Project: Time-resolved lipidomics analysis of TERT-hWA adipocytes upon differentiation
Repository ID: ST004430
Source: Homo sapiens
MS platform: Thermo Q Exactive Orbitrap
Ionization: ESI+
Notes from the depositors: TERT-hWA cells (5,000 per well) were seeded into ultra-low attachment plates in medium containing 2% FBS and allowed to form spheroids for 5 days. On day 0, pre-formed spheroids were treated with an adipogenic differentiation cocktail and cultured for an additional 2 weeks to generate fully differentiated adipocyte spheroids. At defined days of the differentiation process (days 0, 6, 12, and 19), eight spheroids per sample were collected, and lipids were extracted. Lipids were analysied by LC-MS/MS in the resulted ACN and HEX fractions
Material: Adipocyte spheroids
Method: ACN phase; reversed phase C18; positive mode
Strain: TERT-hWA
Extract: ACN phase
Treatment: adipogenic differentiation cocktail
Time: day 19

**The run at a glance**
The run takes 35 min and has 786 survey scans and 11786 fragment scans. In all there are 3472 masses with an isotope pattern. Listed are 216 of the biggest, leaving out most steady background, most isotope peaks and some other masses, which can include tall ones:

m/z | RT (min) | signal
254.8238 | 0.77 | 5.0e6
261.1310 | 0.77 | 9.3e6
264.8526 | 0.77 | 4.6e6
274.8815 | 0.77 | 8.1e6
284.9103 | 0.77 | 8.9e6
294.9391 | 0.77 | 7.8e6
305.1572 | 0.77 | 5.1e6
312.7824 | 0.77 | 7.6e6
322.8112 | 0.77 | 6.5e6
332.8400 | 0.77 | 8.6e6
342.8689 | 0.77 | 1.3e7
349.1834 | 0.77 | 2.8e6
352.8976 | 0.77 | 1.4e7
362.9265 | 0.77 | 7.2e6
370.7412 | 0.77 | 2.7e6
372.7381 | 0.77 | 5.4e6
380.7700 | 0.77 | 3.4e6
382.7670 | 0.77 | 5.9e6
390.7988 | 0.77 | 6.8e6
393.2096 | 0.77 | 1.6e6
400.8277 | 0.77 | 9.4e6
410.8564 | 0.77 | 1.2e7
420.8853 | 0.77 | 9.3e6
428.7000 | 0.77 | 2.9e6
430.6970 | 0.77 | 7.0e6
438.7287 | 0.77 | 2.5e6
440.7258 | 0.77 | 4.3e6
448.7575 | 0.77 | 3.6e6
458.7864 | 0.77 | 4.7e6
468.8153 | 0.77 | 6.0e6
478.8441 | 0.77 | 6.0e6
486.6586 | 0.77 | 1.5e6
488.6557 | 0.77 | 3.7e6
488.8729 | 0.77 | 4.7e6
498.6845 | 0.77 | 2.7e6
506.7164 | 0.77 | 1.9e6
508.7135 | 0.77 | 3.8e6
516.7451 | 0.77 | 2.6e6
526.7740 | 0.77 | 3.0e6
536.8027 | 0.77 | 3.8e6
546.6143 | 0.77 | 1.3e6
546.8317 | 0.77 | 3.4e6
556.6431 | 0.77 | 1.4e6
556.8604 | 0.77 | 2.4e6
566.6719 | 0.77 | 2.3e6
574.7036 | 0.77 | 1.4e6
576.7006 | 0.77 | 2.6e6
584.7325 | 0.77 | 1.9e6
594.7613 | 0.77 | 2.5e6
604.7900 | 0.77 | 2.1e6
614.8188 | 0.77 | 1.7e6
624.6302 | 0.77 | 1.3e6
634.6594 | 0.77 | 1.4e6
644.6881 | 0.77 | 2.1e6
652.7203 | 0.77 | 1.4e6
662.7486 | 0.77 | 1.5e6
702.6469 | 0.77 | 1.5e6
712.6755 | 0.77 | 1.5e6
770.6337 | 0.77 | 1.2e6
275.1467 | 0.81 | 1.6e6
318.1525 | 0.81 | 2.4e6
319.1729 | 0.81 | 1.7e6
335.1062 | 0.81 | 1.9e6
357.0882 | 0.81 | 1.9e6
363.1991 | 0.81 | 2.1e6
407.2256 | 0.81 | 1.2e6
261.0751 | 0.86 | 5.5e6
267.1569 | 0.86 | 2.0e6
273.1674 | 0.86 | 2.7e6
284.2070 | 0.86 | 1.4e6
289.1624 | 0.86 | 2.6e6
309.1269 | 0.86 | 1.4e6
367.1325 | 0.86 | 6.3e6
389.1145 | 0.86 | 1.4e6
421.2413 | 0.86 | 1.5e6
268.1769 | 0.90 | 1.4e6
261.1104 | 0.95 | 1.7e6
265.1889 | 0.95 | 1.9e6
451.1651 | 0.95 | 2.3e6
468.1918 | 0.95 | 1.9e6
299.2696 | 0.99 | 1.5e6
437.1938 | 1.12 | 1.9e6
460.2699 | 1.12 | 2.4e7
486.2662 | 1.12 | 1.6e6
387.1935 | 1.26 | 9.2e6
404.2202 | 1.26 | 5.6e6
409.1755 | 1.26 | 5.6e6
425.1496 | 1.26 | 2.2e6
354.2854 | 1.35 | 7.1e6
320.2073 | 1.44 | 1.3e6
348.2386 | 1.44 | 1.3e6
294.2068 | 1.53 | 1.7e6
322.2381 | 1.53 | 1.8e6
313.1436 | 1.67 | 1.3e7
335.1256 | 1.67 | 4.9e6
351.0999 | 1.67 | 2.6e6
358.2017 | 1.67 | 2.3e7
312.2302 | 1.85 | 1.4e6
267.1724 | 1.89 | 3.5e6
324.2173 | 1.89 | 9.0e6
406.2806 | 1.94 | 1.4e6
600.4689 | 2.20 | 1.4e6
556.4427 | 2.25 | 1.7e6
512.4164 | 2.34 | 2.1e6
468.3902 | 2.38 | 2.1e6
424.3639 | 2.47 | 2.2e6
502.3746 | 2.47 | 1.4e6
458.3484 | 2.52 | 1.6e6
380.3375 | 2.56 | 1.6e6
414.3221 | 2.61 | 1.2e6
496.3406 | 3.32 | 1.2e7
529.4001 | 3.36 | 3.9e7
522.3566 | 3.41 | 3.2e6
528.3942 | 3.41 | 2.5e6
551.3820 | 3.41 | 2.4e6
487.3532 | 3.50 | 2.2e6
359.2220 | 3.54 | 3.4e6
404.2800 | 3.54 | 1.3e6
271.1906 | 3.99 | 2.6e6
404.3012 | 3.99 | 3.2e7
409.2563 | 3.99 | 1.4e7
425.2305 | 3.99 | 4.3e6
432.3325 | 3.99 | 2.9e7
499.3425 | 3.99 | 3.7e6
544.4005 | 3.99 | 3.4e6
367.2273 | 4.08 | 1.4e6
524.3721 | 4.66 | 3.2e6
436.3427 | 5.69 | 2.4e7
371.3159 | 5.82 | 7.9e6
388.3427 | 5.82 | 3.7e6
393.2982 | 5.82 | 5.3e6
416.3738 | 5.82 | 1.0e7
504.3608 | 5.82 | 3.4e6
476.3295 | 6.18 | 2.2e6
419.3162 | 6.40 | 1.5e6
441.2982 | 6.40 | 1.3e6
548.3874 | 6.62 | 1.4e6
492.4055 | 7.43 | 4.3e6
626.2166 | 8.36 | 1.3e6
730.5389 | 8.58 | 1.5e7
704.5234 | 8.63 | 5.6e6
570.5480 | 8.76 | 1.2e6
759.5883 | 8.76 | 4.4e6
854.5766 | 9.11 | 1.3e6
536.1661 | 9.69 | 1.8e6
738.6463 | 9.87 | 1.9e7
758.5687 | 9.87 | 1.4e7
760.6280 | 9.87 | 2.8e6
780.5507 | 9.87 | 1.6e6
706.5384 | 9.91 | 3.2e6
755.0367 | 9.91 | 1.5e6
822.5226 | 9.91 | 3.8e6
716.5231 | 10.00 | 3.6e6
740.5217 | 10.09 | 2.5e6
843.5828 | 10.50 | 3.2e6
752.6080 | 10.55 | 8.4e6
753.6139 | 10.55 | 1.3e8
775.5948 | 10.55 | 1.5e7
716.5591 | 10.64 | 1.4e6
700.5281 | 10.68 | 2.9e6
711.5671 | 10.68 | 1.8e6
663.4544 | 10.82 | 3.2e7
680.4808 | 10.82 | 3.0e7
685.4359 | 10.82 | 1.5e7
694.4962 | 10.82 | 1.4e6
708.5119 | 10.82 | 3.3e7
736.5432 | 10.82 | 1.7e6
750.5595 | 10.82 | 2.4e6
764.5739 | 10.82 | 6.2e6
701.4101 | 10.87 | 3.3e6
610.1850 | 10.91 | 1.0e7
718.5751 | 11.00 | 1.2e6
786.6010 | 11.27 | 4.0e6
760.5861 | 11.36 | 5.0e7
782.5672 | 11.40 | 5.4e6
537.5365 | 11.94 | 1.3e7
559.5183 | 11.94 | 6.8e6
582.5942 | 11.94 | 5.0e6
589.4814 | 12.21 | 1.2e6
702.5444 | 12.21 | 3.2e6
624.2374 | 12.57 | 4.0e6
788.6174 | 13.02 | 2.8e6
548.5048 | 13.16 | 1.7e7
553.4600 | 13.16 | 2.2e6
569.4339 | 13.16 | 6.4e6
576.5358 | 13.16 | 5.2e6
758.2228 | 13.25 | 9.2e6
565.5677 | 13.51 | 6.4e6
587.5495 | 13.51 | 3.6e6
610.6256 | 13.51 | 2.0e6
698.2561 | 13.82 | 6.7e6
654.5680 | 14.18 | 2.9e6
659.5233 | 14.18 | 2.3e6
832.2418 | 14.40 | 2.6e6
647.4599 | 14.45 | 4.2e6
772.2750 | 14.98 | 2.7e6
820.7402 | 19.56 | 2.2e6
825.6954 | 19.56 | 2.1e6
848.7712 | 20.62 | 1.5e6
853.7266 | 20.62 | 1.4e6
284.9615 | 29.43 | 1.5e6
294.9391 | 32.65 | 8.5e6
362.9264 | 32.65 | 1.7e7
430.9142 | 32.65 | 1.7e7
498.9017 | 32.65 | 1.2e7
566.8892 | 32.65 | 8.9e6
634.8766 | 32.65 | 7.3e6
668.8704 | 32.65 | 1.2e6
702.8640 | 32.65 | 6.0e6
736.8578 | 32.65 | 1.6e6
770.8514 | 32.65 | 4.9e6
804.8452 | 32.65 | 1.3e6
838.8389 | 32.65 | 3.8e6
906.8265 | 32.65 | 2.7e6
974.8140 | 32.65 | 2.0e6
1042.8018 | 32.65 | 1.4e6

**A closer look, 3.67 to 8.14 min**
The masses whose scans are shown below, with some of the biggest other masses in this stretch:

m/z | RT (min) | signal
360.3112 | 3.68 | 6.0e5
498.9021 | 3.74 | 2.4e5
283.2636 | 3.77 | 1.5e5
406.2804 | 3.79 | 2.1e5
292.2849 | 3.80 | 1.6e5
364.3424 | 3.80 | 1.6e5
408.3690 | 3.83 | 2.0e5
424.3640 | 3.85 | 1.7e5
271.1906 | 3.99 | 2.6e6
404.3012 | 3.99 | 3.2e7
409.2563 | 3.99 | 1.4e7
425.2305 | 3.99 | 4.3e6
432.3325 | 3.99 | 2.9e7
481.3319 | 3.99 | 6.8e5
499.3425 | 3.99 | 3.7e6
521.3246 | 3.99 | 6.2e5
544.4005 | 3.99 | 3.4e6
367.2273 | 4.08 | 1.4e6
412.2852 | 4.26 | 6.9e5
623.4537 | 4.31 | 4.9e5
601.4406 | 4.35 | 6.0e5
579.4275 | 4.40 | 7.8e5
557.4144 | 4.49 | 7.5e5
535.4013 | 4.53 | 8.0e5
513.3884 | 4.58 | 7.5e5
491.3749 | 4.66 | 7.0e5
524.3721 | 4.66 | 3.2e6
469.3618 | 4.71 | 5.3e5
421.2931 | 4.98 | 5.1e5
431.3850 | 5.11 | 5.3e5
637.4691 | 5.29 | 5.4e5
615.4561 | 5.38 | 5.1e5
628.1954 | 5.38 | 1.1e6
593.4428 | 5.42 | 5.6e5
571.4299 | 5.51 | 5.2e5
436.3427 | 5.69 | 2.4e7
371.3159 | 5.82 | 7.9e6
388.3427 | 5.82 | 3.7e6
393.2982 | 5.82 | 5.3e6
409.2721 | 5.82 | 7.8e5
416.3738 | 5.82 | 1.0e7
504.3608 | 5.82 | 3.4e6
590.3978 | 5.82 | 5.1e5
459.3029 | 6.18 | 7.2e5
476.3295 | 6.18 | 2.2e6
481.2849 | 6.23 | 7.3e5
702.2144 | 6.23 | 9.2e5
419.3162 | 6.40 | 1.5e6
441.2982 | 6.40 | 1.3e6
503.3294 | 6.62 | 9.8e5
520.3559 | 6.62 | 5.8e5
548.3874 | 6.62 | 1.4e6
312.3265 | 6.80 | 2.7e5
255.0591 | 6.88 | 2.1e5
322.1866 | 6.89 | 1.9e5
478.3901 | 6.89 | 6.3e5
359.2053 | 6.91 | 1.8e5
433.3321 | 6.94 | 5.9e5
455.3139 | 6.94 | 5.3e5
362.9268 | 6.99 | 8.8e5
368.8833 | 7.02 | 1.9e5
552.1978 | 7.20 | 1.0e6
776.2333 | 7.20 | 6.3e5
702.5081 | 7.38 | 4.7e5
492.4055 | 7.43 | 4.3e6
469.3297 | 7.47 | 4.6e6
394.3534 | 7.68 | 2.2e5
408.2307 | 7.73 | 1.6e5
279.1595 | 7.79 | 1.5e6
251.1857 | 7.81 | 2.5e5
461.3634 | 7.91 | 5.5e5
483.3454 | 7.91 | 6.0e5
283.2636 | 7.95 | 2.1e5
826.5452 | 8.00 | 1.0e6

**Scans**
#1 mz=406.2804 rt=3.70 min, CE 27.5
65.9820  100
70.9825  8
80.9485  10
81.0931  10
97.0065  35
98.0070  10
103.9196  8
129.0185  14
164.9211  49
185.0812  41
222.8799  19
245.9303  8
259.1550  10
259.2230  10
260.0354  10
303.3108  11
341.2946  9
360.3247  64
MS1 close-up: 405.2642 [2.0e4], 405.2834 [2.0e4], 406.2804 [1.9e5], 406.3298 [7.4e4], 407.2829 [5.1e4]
Tentative composition C20H40NO7+. This spectrum alone may not be enough to confirm it. Much of the strong signal is not assigned to this ion.

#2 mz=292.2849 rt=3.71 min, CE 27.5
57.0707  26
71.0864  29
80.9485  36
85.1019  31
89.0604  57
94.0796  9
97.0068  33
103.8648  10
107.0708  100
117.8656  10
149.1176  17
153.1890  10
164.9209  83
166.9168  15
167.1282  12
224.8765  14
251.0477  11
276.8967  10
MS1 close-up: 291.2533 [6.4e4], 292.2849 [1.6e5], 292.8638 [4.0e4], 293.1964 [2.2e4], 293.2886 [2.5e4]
C16H38NO3+; most likely C16H34O3 as [M+NH4]+. No structure assigned. Confidence 0.85. Class: Organooxygen compounds.
Fragment ions: 57.0707 C4H9+; 71.0864 C5H11+; 85.1019 C6H13+; 107.0708 C4H11O3+ (loss of C12H27N); 149.1176 C7H17O3+ (loss of C9H21N)
Ranked candidates for C16H34O3 [M+NH4]+: 48% 2-(2-dodecoxyethoxy)ethanol, CCCCCCCCCCCCOCCOCCO; 52% not listed

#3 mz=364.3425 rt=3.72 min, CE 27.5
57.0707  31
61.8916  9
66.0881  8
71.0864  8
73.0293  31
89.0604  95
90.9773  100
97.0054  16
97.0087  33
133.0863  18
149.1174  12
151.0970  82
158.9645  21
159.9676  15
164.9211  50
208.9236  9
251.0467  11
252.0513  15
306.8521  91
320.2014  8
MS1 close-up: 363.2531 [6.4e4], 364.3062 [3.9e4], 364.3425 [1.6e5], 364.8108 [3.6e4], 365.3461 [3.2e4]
Tentative composition C20H46NO4+. Much of the strong signal is not assigned to this ion. The spectrum may be mixed.

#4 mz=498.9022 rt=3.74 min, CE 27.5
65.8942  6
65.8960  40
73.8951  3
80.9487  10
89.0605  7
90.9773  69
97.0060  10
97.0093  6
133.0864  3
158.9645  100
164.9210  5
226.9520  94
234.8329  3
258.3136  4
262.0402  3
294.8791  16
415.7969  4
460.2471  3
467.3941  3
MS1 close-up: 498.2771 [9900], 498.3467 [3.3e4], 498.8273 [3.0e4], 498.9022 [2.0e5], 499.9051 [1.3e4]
Likely salt cluster ion. Confidence 0.96.

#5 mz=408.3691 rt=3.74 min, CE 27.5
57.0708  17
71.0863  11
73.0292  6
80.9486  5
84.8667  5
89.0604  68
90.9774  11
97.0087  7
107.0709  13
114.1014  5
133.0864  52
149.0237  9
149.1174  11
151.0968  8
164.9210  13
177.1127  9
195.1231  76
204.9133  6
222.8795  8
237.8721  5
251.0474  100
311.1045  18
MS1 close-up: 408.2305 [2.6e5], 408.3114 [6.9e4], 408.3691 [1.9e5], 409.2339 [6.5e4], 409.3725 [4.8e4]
Tentative composition C22H50NO5+. Confidence 0.64. The spectrum may be mixed.
Fragment ions: 57.0708 C4H9+; 71.0863 C5H11+; 73.0292 C3H5O2+; 107.0709 C4H11O3+; 149.1174 C7H17O3+; 151.0968 C6H15O4+; 195.1231 C8H19O5+
Ranked candidates for C22H46O5 [M+NH4]+: 39% 2-[2-[2-(2-tetradecoxyethoxy)ethoxy]ethoxy]ethanol, CCCCCCCCCCCCCCOCCOCCOCCOCCO; 3% CCCCCCCCCCCCC(C)OCCOCCOCCOCCO (in silico); 58% not listed

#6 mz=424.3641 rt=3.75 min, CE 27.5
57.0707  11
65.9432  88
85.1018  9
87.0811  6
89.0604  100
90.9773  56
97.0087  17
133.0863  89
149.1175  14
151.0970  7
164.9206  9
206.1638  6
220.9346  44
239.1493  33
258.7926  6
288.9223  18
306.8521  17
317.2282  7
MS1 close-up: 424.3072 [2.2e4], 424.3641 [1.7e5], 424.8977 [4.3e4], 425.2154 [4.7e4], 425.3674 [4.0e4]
Tentatively Laureth-5, CCCCCCCCCCCCOCCOCCOCCOCCOCCO or a related isomer (C22H46O6, [M+NH4]+). Confidence 0.57.
Fragment ions: 57.0707 C4H9+; 85.1018 C6H13+; 87.0811 C5H11O+; 149.1175 C7H17O3+; 151.0970 C6H15O4+; 239.1493 C10H23O6+ (loss of C12H27N)

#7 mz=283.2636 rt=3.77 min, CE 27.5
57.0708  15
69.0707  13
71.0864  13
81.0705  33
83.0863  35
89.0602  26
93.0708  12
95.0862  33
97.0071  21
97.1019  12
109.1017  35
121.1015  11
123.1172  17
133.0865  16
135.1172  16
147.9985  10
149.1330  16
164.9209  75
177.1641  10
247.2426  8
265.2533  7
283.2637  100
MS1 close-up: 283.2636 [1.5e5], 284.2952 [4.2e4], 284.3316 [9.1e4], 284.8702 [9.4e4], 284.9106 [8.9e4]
C18H35O2+; most likely C18H34O2 as [M+H]+. No structure assigned. Confidence 0.91.
Fragment ions: 57.0708 C4H9+; 69.0707 C5H9+; 71.0864 C5H11+; 81.0705 C6H9+; 83.0863 C6H11+; 93.0708 C7H9+; 95.0862 C7H11+ (loss of C11H24O2); 97.1019 C7H13+ (loss of C11H22O2); 109.1017 C8H13+ (loss of C10H22O2); 121.1015 C9H13+; 123.1172 C9H15+ (loss of C9H20O2); 135.1172 C10H15+; 149.1330 C11H17+; 247.2426 C18H31+ (loss of 2 H2O); 265.2533 C18H33O+ (loss of H2O); 283.2637 C18H35O2+ (precursor)

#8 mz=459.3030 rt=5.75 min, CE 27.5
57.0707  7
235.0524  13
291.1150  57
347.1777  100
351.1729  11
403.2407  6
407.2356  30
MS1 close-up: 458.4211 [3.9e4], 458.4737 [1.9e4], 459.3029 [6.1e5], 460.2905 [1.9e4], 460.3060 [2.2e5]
[M+H]+ of C28H43O3P; best candidate, uncertain: bis(2,4-ditert-butylphenyl) hydrogen phosphite, CC(C)(C)c1ccc(OP(O)Oc2ccc(C(C)(C)C)cc2C(C)(C)C)c(C(C)(C)C)c1. Confidence 0.60.
Fragment ions: 57.0707 C4H9+; 235.0524 C12H12O3P+; 291.1150 C16H20O3P+ (loss of C12H24); 347.1777 C20H28O3P+ (loss of C8H16); 403.2407 C24H36O3P+ (loss of C4H8)
Ranked candidates for C28H43O3P [M+H]+: 60% bis(2,4-ditert-butylphenyl) hydrogen phosphite, CC(C)(C)c1ccc(OP(O)Oc2ccc(C(C)(C)C)cc2C(C)(C)C)c(C(C)(C)C)c1; 40% not listed

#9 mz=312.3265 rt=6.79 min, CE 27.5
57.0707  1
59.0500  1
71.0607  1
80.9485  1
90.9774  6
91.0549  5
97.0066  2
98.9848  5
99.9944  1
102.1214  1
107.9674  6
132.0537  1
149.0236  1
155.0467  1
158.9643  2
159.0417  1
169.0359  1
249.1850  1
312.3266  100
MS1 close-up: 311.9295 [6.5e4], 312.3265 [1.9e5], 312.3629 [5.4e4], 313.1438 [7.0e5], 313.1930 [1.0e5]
Tentative composition C20H42NO+. A better scan would help confirm this. The spectrum may be mixed.

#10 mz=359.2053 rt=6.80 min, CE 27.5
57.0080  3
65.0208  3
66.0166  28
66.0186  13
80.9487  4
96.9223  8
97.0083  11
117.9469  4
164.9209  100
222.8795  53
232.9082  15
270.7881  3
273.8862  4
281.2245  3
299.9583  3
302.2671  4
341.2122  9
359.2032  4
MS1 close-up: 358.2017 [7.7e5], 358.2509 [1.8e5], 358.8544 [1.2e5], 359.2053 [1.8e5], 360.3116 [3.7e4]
Tentative composition C21H28NO4+. The selected precursor is its M+1 isotope peak.

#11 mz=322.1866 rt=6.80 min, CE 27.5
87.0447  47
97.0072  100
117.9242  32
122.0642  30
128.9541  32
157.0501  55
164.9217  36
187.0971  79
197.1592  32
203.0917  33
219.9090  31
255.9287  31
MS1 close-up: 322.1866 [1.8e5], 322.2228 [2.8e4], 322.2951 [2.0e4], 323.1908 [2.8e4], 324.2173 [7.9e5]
Tentative composition C14H28NO7+. This spectrum alone may not be enough to confirm it. Much of the strong signal is not assigned to this ion.

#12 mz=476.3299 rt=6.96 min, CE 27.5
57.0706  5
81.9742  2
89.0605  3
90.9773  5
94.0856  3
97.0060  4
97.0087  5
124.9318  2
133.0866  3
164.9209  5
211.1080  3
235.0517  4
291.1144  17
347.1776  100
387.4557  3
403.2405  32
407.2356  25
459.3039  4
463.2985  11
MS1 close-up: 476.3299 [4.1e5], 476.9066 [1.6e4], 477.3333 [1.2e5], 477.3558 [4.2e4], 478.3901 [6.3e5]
This mass peaks at the same time as that of scan 8, and the two masses fit one molecule, C28H43O3P, as [M+H]+ there and [M+NH4]+ here. [M+NH4]+ of C28H43O3P; best candidate, uncertain: bis(2,4-ditert-butylphenyl) hydrogen phosphite, CC(C)(C)c1ccc(OP(O)Oc2ccc(C(C)(C)C)cc2C(C)(C)C)c(C(C)(C)C)c1. Confidence 0.56. Class: Benzene and substituted derivatives.
Fragment ions: 57.0706 C4H9+; 291.1144 C16H20O3P+ (loss of C12H27N); 347.1776 C20H28O3P+ (loss of C8H19N); 403.2405 C24H36O3P+ (loss of C4H11N); 459.3039 C28H44O3P+ (loss of NH3)
Ranked candidates for C28H43O3P [M+NH4]+: 56% bis(2,4-ditert-butylphenyl) hydrogen phosphite, CC(C)(C)c1ccc(OP(O)Oc2ccc(C(C)(C)C)cc2C(C)(C)C)c(C(C)(C)C)c1; 44% not listed

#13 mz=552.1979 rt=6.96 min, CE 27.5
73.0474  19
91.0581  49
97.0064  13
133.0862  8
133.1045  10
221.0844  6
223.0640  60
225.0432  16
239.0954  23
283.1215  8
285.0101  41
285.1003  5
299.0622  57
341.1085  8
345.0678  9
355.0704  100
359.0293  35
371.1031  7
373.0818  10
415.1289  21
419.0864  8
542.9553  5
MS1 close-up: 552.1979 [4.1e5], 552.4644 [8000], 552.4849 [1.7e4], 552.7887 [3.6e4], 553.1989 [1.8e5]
Likely siloxane background ion. Confidence 0.95.

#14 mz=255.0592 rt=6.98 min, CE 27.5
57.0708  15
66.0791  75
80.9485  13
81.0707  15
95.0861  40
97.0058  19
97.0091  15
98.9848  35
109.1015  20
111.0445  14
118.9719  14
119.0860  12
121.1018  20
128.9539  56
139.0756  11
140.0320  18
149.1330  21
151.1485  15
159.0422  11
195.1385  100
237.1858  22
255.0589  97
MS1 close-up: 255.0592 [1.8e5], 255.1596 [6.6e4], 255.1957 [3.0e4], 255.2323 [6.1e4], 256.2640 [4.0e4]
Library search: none. No formula scored well. The spectrum may be mixed.

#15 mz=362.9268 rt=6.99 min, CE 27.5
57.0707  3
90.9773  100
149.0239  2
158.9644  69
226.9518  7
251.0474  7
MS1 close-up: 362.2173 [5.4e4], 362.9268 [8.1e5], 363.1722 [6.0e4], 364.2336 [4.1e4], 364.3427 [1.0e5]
Likely salt cluster ion. Confidence 0.94.

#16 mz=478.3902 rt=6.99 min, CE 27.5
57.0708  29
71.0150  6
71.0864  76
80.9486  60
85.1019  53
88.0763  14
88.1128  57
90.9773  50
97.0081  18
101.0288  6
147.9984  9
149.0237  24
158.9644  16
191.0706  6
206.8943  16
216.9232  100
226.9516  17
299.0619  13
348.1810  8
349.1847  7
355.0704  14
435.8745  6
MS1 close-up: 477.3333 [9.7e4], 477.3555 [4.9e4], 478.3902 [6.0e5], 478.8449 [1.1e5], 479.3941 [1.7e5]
Tentative composition C29H52NO4+. A better scan would help confirm this. Much of the strong signal is not assigned to this ion.

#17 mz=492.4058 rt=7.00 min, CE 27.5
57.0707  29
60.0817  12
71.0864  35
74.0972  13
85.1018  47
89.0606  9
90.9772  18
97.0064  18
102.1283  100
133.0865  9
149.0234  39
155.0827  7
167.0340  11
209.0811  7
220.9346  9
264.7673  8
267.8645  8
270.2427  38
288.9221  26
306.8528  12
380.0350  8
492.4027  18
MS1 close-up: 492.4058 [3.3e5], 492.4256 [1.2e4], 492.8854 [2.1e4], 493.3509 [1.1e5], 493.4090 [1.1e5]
Tentative composition C30H54NO4+. Confidence 0.66.
Fragment ions: 57.0707 C4H9+; 71.0864 C5H11+; 85.1018 C6H13+; 149.0234 C8H5O3+; 167.0340 C8H7O4+; 209.0811 C11H13O4+; 270.2427 C16H32NO2+; 492.4027 C30H54NO4+ (precursor)

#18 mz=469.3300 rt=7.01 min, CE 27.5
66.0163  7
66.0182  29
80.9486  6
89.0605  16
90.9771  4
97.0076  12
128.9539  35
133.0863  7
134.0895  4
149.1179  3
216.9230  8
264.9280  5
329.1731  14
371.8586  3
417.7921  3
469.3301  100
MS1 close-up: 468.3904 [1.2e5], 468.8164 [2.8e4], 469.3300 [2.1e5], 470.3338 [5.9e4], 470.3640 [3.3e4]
Tentative composition C28H46NaO4+. A better scan would help confirm this.

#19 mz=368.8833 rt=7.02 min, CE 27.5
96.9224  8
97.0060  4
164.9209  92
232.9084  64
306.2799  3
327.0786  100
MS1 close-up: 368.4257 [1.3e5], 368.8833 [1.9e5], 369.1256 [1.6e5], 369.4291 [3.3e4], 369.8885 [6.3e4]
Likely inorganic or metal-containing ion. Confidence 0.80. The spectrum may be mixed.

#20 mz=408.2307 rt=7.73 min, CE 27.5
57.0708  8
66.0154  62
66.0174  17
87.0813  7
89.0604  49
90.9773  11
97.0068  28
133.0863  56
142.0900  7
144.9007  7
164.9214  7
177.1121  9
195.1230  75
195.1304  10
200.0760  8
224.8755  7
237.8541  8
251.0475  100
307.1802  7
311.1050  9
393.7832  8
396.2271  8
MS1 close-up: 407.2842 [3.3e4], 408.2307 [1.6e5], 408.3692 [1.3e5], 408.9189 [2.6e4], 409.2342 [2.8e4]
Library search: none. No formula scored well. Small ions: 133.0863 C6H13O3+, 89.0604 C4H9O2+. The spectrum may be mixed.

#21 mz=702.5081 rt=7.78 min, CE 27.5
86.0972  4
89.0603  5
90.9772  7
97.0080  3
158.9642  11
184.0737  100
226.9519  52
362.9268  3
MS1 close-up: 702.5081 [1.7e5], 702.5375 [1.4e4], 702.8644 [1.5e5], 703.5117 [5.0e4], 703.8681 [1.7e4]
C38H73NO8P+; most likely C38H72NO8P as [M+H]+. No structure assigned. Confidence 0.96. Class: Glycerophospholipids.
Fragment ions: 184.0737 C5H15NO4P+

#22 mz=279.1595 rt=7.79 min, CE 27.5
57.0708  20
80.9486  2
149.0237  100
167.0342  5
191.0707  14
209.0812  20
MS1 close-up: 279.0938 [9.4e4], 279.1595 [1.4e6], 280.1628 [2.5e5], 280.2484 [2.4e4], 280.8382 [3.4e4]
C16H23O4+; most likely C16H22O4 as [M+H]+. No structure assigned. Confidence 0.96.
Fragment ions: 57.0708 C4H9+; 149.0237 C8H5O3+ (loss of C8H18O); 167.0342 C8H7O4+ (loss of C8H16); 191.0707 C11H11O3+ (loss of C5H12O); 209.0812 C11H13O4+ (loss of C5H10)
Ranked candidates for C16H22O4 [M+H]+: 6% 2-O-pentan-2-yl 1-O-propyl benzene-1,2-dicarboxylate, CCCOC(=O)c1ccccc1C(=O)OC(C)CCC; 4% Dibutyl phthalate, CCCCOC(=O)c1ccccc1C(=O)OCCCC; 3% Diisobutyl phthalate, CC(C)COC(=O)c1ccccc1C(=O)OCC(C)C; 87% not listed

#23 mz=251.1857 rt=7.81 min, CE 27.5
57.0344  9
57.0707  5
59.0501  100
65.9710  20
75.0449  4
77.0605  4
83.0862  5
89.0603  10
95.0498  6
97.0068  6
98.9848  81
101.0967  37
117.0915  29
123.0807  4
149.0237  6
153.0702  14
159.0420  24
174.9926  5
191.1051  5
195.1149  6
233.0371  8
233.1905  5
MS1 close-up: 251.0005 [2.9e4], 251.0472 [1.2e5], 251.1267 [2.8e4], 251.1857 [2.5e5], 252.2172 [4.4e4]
C12H27O5+; most likely C12H26O5 as [M+H]+. No structure assigned. Confidence 0.98. Class: Organooxygen compounds.
Fragment ions: 57.0344 C3H5O+; 57.0707 C4H9+ (loss of C8H18O5); 59.0501 C3H7O+ (loss of C9H20O4); 83.0862 C6H11+; 89.0603 C4H9O2+ (loss of C8H18O3); 95.0498 C6H7O+; 101.0967 C6H13O+ (loss of C6H14O4); 117.0915 C6H13O2+ (loss of C6H14O3); 123.0807 C8H11O+
Ranked candidates for C12H26O5 [M+H]+: 31% Tetrapropylene glycol, CC(O)COC(C)COC(C)COC(C)CO; 6% 1-[2-[2-(2-hydroxypropoxy)propoxy]propoxy]propan-2-ol, CC(O)COCC(C)OCC(C)OCC(C)O; 5% 3-[3-[3-(3-hydroxypropoxy)propoxy]propoxy]propan-1-ol, OCCCOCCCOCCCOCCCO; 3% CC(O)COC(C)COCC(C)OCC(C)O; 55% not listed

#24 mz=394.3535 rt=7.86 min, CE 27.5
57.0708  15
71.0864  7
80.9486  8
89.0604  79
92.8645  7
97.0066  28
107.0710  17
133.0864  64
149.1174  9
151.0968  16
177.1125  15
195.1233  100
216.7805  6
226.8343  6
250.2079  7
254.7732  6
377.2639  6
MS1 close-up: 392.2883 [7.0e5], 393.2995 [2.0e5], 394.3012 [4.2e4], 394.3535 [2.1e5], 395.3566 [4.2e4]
C21H48NO5+; most likely C21H44O5 as [M+NH4]+. No structure assigned. Confidence 0.95.
Fragment ions: 57.0708 C4H9+; 71.0864 C5H11+; 107.0710 C4H11O3+; 149.1174 C7H17O3+; 151.0968 C6H15O4+; 195.1233 C8H19O5+ (loss of C13H29N)
Ranked candidates for C21H44O5 [M+NH4]+: 13% 2-[2-[2-(2-tridecoxyethoxy)ethoxy]ethoxy]ethanol, CCCCCCCCCCCCCOCCOCCOCCOCCO; 6% 2-[2-[2-(2-tridecan-7-yloxyethoxy)ethoxy]ethoxy]ethanol, CCCCCCC(CCCCCC)OCCOCCOCCOCCO; 4% CCCCCCCCCCCC(C)OCCOCCOCCOCCO (in silico); 77% not listed

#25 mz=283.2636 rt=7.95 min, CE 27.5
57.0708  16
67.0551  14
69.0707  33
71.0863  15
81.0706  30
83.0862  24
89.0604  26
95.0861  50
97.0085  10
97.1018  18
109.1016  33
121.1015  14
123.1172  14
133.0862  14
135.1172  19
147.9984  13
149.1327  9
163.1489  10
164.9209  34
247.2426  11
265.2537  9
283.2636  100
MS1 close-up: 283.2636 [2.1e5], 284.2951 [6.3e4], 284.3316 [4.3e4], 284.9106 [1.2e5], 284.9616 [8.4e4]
C18H35O2+; most likely C18H34O2 as [M+H]+. No structure assigned. Confidence 0.91.
Fragment ions: 57.0708 C4H9+; 67.0551 C5H7+; 69.0707 C5H9+; 71.0863 C5H11+; 81.0706 C6H9+; 83.0862 C6H11+; 95.0861 C7H11+ (loss of C11H24O2); 97.1018 C7H13+ (loss of C11H22O2); 109.1016 C8H13+ (loss of C10H22O2); 121.1015 C9H13+; 123.1172 C9H15+ (loss of C9H20O2); 135.1172 C10H15+; 149.1327 C11H17+; 247.2426 C18H31+ (loss of 2 H2O); 265.2537 C18H33O+ (loss of H2O); 283.2636 C18H35O2+ (precursor)

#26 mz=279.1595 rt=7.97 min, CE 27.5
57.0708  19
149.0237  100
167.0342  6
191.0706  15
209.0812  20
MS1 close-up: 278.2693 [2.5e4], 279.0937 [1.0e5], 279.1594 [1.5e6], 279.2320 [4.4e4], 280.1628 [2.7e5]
C16H23O4+; most likely C16H22O4 as [M+H]+. No structure assigned. Confidence 0.96.
Fragment ions: 57.0708 C4H9+; 149.0237 C8H5O3+ (loss of C8H18O); 167.0342 C8H7O4+ (loss of C8H16); 191.0706 C11H11O3+ (loss of C5H12O); 209.0812 C11H13O4+ (loss of C5H10)
Ranked candidates for C16H22O4 [M+H]+: 6% 2-O-pentan-2-yl 1-O-propyl benzene-1,2-dicarboxylate, CCCOC(=O)c1ccccc1C(=O)OC(C)CCC; 4% Dibutyl phthalate, CCCCOC(=O)c1ccccc1C(=O)OCCCC; 3% Diisobutyl phthalate, CC(C)COC(=O)c1ccccc1C(=O)OCC(C)C; 87% not listed

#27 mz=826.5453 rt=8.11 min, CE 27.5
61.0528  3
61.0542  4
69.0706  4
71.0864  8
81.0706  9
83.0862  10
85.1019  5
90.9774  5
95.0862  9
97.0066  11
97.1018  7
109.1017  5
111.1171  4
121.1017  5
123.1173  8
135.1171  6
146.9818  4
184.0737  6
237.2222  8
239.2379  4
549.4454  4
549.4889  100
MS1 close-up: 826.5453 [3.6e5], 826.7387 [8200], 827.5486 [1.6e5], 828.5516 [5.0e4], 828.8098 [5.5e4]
C41H81NO13P+; most likely C41H77O13P as [M+NH4]+. No structure assigned. Confidence 0.96. Class: Glycerophospholipids.
Fragment ions: 71.0864 C5H11+; 81.0706 C6H9+; 83.0862 C6H11+; 85.1019 C6H13+; 95.0862 C7H11+; 97.1018 C7H13+; 109.1017 C8H13+; 121.1017 C9H13+; 123.1173 C9H15+; 135.1171 C10H15+; 184.0737 C5H15NO4P+; 237.2222 C16H29O+; 549.4889 C35H65O4+

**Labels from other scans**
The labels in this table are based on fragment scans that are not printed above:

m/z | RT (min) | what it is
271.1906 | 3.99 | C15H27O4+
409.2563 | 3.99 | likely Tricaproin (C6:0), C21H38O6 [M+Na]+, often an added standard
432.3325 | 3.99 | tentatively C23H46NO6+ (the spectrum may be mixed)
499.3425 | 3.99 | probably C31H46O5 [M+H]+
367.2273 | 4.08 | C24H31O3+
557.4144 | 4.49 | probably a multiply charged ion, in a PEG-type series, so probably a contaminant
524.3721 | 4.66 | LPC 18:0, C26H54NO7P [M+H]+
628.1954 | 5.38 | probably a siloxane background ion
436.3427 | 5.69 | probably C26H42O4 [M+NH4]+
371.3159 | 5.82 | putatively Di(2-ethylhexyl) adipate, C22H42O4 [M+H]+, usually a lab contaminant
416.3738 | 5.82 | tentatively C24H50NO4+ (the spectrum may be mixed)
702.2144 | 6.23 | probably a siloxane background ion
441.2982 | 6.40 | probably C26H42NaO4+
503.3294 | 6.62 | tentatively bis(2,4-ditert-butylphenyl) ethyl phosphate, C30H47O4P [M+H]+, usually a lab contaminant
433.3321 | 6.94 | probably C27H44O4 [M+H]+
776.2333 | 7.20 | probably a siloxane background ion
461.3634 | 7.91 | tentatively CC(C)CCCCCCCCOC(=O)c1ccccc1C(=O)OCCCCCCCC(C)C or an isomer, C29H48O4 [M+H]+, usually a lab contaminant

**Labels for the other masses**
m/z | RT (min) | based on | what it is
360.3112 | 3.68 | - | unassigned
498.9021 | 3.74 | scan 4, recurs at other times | probably a salt cluster ion (perhaps background, or a peak's tail)
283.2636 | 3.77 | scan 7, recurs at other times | probably C18H34O2 [M+H]+ (perhaps background, or a peak's tail)
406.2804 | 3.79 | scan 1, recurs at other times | tentatively C20H40NO7+ (the spectrum may be mixed) (perhaps background, or a peak's tail)
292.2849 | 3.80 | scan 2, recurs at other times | probably C16H34O3 [M+NH4]+ (perhaps background, or a peak's tail)
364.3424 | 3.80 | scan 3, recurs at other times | tentatively C20H46NO4+ (the spectrum may be mixed) (perhaps background, or a peak's tail)
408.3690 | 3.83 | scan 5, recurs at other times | tentatively C22H50NO5+ (the spectrum may be mixed) (perhaps background, or a peak's tail)
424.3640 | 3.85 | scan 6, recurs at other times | tentatively Laureth-5 or an isomer, C22H46O6 [M+NH4]+, usually a lab contaminant (perhaps background, or a peak's tail)
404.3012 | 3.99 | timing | probably [M+NH4]+ of the molecule that gives 409.2563 (likely Tricaproin (C6:0)), often an added standard
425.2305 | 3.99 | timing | probably [M+K]+ of the molecule that gives 409.2563 (likely Tricaproin (C6:0)), often an added standard
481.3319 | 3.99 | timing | probably [M+H-H2O]+ of the molecule that gives 499.3425 (C31H46O5)
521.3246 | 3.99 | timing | probably [M+Na]+ of the molecule that gives 499.3425 (C31H46O5)
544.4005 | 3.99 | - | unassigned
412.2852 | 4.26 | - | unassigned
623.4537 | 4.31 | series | probably an ethoxylated polymer, one of a series with steps of C2H4O
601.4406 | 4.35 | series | probably an ethoxylated polymer, one of a series with steps of C2H4O
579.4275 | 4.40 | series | probably an ethoxylated polymer, one of a series with steps of C2H4O
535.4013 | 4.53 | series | probably an ethoxylated polymer, one of a series with steps of C2H4O
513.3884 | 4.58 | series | probably an ethoxylated polymer, one of a series with steps of C2H4O
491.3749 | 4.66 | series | probably an ethoxylated polymer, one of a series with steps of C2H4O
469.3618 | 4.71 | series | probably an ethoxylated polymer, one of a series with steps of C2H4O
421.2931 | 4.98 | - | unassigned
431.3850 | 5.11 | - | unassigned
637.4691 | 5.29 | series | probably an ethoxylated polymer, one of a series with steps of C2H4O
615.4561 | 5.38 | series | probably an ethoxylated polymer, one of a series with steps of C2H4O
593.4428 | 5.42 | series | probably an ethoxylated polymer, one of a series with steps of C2H4O
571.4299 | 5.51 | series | probably an ethoxylated polymer, one of a series with steps of C2H4O
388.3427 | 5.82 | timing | probably [M+NH4]+ of the molecule that gives 371.3159 (putatively Di(2-ethylhexyl) adipate), usually a lab contaminant
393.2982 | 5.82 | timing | probably [M+Na]+ of the molecule that gives 371.3159 (putatively Di(2-ethylhexyl) adipate), usually a lab contaminant
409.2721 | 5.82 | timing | probably [M+K]+ of the molecule that gives 371.3159 (putatively Di(2-ethylhexyl) adipate), usually a lab contaminant
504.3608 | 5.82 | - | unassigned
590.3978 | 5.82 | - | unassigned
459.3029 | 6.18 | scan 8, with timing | probably [M+H]+ of the molecule that gives 476.3295 (C28H43O3P), usually a lab contaminant
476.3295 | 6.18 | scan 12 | tentatively bis(2,4-ditert-butylphenyl) hydrogen phosphite, C28H43O3P [M+NH4]+, usually a lab contaminant
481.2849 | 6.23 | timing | probably [M+Na]+ of the molecule that gives 476.3295 (C28H43O3P), usually a lab contaminant
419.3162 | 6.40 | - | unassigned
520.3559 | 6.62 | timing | probably [M+NH4]+ of the molecule that gives 503.3294 (tentatively bis(2,4-ditert-butylphenyl) ethyl phosphate), usually a lab contaminant
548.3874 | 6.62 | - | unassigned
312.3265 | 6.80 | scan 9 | tentatively C20H42NO+ (the spectrum may be mixed)
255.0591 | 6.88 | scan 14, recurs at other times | unassigned (perhaps background, or a peak's tail)
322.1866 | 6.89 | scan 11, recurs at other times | tentatively C14H28NO7+ (the spectrum may be mixed) (perhaps background, or a peak's tail)
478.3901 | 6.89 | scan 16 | tentatively C29H52NO4+ (the spectrum may be mixed)
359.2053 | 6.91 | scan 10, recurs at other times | perhaps an isotope peak of C21H28NO4+ (perhaps background, or a peak's tail)
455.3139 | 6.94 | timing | probably [M+Na]+ of the molecule that gives 433.3321 (C27H44O4)
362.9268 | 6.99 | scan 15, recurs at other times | probably a salt cluster ion (perhaps background, or a peak's tail)
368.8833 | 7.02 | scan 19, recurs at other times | probably an inorganic or metal-containing ion (perhaps background, or a peak's tail)
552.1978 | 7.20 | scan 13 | probably a siloxane background ion
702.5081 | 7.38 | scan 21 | probably C38H72NO8P [M+H]+
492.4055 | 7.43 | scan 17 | tentatively C30H54NO4+
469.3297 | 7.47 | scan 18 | tentatively C28H46NaO4+
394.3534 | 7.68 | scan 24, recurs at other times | probably C21H44O5 [M+NH4]+ (perhaps background, or a peak's tail)
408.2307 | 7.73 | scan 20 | unassigned
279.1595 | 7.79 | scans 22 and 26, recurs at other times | probably C16H22O4 [M+H]+ (perhaps background, or a peak's tail)
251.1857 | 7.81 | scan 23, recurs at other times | probably C12H26O5 [M+H]+ (perhaps background, or a peak's tail)
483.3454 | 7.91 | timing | probably [M+Na]+ of the molecule that gives 461.3634 (C29H48O4), usually a lab contaminant
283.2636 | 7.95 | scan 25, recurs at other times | probably C18H34O2 [M+H]+ (perhaps background, or a peak's tail)
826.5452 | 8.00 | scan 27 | probably C41H77O13P [M+NH4]+

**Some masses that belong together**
- At 3.99 min, 3 masses probably come from one molecule, likely Tricaproin (C6:0) (C21H38O6), often an added standard: 409.2563 [M+Na]+, 404.3012 [M+NH4]+ and 425.2305 [M+K]+.
- At 3.99 min, 3 masses probably come from one molecule, C31H46O5: 499.3425 [M+H]+, 521.3246 [M+Na]+ and 481.3319 [M+H-H2O]+.
- At 5.82 min, 4 masses probably come from one molecule, putatively Di(2-ethylhexyl) adipate (C22H42O4), usually a lab contaminant: 371.3159 [M+H]+, 393.2982 [M+Na]+, 388.3427 [M+NH4]+ and 409.2721 [M+K]+.
- At 6.18 min, 3 masses probably come from one molecule, tentatively bis(2,4-ditert-butylphenyl) hydrogen phosphite (C28H43O3P), usually a lab contaminant: 476.3295 [M+NH4]+, 459.3029 [M+H]+ and 481.2849 [M+Na]+.
- At 6.62 min, 2 masses probably come from one molecule, tentatively bis(2,4-ditert-butylphenyl) ethyl phosphate (C30H47O4P), usually a lab contaminant: 503.3294 [M+H]+ and 520.3559 [M+NH4]+.
- At 6.94 min, 2 masses probably come from one molecule, C27H44O4: 433.3321 [M+H]+ and 455.3139 [M+Na]+.
- At 7.91 min, 2 masses probably come from one molecule, tentatively CC(C)CCCCCCCCOC(=O)c1ccccc1C(=O)OCCCCCCCC(C)C or an isomer (C29H48O4), usually a lab contaminant: 461.3634 [M+H]+ and 483.3454 [M+Na]+.